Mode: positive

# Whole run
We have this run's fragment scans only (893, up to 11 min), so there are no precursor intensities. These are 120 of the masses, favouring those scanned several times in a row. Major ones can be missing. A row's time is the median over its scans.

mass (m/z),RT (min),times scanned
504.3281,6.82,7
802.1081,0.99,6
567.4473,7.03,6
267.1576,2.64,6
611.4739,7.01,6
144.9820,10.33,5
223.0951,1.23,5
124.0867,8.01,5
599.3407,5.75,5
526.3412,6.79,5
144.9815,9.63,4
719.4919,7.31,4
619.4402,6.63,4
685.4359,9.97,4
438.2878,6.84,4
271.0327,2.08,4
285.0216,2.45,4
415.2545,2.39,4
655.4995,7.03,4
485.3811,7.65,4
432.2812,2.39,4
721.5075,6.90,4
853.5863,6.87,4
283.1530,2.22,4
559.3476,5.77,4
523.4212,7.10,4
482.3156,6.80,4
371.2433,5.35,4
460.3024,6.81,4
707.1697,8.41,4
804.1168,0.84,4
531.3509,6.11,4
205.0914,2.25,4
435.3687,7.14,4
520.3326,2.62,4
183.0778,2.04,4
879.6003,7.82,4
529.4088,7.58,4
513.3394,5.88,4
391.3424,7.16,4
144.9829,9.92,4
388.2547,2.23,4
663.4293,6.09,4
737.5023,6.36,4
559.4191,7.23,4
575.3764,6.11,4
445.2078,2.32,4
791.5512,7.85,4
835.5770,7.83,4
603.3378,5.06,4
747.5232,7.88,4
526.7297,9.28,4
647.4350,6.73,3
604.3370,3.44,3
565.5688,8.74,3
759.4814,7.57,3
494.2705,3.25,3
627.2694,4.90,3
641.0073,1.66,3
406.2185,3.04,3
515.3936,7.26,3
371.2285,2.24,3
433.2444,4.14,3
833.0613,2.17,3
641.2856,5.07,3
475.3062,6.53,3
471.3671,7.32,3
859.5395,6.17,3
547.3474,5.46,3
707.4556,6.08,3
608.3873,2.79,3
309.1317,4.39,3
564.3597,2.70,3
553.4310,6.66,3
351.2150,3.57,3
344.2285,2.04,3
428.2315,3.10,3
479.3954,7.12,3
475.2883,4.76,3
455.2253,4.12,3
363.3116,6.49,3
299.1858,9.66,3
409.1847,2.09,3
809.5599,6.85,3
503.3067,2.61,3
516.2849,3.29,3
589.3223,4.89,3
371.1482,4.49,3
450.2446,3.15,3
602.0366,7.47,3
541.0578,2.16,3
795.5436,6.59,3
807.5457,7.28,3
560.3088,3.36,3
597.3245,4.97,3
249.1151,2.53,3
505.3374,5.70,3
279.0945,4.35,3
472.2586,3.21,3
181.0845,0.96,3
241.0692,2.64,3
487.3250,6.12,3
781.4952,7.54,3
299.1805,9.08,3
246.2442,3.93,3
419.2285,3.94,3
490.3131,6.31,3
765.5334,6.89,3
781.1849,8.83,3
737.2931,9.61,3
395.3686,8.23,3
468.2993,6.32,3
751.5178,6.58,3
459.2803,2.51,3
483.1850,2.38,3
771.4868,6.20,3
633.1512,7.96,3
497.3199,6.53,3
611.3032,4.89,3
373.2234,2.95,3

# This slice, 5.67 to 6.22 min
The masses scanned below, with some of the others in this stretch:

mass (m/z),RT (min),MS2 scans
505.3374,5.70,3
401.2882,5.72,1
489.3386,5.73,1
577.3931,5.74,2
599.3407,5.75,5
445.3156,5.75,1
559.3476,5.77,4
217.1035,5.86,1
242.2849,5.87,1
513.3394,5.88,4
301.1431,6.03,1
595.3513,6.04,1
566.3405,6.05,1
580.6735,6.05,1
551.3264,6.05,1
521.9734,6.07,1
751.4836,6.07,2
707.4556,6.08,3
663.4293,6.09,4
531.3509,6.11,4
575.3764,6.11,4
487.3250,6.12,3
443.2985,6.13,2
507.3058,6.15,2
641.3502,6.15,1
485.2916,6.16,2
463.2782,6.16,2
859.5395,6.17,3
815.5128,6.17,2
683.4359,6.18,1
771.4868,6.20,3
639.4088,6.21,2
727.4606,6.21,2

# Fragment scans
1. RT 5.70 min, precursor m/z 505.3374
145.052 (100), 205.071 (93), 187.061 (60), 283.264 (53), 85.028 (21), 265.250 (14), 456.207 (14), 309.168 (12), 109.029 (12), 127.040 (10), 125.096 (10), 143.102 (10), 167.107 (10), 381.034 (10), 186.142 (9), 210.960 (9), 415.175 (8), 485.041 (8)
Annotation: Tentative composition C26H49O9+. This scan alone may not settle the call.

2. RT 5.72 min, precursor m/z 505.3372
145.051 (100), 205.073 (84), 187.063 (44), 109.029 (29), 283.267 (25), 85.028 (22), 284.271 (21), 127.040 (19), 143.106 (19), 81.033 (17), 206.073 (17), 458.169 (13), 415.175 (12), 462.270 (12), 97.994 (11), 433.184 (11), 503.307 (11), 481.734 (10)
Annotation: Ion C26H49O9+, likely [M+H]+ of C26H48O9; structure open. Much of the strong signal is not assigned to this ion.

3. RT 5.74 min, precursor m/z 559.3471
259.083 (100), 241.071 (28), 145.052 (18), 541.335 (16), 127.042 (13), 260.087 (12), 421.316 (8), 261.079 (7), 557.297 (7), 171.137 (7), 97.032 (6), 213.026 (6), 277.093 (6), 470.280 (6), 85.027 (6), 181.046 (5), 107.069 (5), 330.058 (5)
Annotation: Neutral losses: H2O to 541.335. Candidate ion formulas, none certain: C30H47N4O6+ 0.10. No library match.

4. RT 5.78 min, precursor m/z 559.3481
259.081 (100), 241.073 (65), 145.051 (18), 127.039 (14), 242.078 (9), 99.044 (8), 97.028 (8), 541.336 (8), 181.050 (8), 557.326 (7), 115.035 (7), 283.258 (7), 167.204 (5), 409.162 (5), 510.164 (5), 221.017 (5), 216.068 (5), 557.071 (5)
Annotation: Fragments with one fitting formula: 145.051 C7H5N4+, 127.039 C6H7O3+, 99.044 C5H7O2+, 97.028 C5H5O2+. No confident formula. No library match.

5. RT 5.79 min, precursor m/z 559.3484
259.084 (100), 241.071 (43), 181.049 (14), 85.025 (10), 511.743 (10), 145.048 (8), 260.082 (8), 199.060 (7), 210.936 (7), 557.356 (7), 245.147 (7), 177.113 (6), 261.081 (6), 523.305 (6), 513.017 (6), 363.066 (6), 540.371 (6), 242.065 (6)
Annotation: Composition C29H51O10+; not identified further. This scan alone may not settle the call. Much of the strong signal is not assigned to this ion.

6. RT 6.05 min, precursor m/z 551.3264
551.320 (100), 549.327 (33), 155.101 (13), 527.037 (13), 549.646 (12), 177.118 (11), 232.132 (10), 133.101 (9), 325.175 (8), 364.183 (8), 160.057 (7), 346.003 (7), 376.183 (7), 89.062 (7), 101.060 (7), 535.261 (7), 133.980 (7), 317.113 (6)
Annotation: Fragments with one fitting formula: 133.101 C10H13+, 101.060 C5H9O2+. No confident formula. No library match.

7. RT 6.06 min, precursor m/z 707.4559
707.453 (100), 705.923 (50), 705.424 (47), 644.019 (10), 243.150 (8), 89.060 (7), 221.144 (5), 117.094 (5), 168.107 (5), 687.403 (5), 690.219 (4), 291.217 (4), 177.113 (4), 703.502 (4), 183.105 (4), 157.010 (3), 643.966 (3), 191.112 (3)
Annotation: Tentative composition C34H68NaO13+. This scan alone may not settle the call.

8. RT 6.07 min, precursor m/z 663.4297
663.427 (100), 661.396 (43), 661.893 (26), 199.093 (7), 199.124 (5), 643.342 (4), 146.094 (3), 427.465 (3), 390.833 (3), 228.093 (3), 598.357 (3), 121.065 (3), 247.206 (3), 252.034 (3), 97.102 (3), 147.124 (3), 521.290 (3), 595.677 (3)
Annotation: Tentative composition C32H64NaO12+. Another ion of the same compound would help confirm this.

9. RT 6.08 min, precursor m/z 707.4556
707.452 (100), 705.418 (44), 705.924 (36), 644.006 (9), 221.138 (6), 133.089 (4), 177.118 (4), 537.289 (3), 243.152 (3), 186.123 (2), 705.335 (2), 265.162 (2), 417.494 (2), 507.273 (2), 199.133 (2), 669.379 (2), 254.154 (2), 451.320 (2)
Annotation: Tentative composition C34H68NaO13+. This scan alone may not settle the call.

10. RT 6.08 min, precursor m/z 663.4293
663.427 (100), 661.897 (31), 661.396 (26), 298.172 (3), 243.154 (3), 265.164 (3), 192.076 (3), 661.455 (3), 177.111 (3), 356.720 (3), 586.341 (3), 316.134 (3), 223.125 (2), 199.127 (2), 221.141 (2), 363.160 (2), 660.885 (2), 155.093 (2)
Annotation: Tentative composition C32H64NaO12+. Another ion of the same compound would help confirm this.

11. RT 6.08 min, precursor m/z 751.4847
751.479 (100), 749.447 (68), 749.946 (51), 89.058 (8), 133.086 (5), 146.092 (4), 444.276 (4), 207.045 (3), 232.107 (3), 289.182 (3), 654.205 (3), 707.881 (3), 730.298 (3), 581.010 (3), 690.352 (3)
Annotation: Tentative composition C36H72NaO14+. This scan alone may not settle the call.

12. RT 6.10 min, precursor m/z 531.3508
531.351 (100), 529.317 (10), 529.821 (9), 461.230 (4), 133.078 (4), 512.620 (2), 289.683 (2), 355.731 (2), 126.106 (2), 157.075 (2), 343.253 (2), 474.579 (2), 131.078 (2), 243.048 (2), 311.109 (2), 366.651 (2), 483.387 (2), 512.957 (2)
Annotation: Tentative composition C26H52NaO9+. Another ion of the same compound would help confirm this.

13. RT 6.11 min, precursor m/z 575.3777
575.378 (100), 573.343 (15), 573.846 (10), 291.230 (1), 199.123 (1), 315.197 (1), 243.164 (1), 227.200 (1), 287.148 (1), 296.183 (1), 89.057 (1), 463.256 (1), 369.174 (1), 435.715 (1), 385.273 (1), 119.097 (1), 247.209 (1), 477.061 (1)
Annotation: Tentative composition C28H56NaO10+. This scan alone may not settle the call.

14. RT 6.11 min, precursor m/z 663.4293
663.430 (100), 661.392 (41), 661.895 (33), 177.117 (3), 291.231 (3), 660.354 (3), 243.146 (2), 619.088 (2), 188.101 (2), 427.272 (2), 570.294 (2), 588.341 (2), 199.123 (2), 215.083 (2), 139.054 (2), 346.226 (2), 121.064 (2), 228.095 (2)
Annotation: Tentative composition C32H64NaO12+. Another ion of the same compound would help confirm this.

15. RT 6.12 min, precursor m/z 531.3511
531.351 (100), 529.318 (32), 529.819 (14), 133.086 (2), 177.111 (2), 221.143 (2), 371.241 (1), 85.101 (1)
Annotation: Tentative composition C26H52NaO9+. Another ion of the same compound would help confirm this.

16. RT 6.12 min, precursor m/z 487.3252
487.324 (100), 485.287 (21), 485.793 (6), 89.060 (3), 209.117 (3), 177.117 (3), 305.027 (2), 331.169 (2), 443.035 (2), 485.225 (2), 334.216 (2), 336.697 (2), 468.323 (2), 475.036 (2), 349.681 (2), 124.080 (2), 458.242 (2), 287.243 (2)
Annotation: Tentative composition C24H48NaO8+. Another ion of the same compound would help confirm this.

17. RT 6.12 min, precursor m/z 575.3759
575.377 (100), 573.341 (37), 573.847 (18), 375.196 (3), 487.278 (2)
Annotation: Tentative composition C28H56NaO10+. This scan alone may not settle the call.

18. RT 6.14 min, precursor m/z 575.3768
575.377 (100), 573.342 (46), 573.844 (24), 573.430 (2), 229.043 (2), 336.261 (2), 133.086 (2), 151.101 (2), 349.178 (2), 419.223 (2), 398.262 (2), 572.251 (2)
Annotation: Tentative composition C28H56NaO10+. This scan alone may not settle the call.

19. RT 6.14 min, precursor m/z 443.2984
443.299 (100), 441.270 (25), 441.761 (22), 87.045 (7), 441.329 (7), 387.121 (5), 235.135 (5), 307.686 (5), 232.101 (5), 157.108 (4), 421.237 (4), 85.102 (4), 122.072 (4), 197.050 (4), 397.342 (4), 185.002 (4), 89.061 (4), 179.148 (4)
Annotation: Fragments with one fitting formula: 157.108 C6H13N4O+. No confident formula. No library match.

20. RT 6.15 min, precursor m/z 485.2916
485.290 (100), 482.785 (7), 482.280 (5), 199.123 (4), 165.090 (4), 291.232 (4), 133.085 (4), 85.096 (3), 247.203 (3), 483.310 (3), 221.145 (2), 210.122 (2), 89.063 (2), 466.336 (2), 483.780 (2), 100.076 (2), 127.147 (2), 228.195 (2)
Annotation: Fragments with one fitting formula: 100.076 C5H10NO+. No confident formula. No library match.

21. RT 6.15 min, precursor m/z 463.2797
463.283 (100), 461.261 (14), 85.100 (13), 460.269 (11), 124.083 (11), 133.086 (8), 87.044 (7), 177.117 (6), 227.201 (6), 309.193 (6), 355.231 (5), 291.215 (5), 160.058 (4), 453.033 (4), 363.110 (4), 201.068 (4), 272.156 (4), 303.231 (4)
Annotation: Fragments with one fitting formula: 133.086 C6H13O3+, 87.044 C4H7O2+. No confident formula. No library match.

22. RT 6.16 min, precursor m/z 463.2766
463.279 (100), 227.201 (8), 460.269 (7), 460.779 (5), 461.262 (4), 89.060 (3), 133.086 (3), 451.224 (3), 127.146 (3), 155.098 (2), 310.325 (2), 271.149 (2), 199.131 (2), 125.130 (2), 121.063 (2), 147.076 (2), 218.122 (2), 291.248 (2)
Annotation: Fragments with one fitting formula: 147.076 C5H11N2O3+, 133.086 C6H13O3+, 89.060 C4H9O2+. No confident formula. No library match.

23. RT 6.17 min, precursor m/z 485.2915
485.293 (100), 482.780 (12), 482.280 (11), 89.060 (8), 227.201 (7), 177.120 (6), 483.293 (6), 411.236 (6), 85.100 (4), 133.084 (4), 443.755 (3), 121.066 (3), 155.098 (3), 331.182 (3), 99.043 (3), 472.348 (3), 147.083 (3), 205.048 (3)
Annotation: Fragments with one fitting formula: 89.060 C4H9O2+, 85.100 C6H13+. No confident formula. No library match.

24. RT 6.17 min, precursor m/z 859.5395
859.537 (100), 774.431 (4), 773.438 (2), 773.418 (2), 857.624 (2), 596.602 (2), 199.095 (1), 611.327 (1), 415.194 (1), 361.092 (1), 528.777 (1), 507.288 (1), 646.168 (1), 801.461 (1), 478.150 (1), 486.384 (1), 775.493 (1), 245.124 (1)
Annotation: Tentative composition C43H80NaO15+. This scan alone may not settle the call.

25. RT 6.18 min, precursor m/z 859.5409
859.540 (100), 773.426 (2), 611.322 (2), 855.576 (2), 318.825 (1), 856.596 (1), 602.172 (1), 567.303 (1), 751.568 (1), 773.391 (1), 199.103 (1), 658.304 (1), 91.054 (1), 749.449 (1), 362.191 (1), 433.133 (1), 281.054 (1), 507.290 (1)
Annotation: Tentative composition C43H80NaO15+. This scan alone may not settle the call.

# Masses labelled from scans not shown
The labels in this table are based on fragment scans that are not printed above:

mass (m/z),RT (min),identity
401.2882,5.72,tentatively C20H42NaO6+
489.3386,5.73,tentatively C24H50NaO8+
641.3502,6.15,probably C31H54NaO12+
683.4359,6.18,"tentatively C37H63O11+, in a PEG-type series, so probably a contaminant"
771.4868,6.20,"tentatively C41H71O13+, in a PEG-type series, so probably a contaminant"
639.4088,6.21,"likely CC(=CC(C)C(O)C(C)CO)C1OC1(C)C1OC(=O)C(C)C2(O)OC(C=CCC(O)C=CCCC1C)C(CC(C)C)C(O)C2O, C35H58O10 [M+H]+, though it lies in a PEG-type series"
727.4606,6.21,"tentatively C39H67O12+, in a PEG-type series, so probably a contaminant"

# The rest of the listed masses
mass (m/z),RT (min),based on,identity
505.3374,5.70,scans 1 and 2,probably C26H48O9 [M+H]+ (the spectrum may be mixed)
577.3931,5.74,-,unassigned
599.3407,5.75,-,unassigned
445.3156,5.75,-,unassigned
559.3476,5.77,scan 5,probably C29H51O10+ (the spectrum may be mixed)
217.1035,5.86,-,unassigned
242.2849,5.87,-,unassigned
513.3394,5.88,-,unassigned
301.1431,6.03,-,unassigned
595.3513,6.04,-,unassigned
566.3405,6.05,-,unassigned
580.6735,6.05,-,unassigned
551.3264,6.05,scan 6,unassigned
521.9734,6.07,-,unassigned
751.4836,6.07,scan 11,tentatively C36H72NaO14+
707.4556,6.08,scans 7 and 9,tentatively C34H68NaO13+
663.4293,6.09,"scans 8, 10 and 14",tentatively C32H64NaO12+
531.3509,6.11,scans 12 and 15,tentatively C26H52NaO9+
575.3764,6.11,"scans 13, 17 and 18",tentatively C28H56NaO10+
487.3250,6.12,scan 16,tentatively C24H48NaO8+
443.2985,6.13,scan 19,unassigned
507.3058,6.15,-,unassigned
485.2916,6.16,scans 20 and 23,unassigned
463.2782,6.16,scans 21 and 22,unassigned
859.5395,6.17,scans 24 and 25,"tentatively C43H80NaO15+, in a PEG-type series, so probably a contaminant"
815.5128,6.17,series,"likely an ethoxylated polymer, one of a series with steps of C2H4O"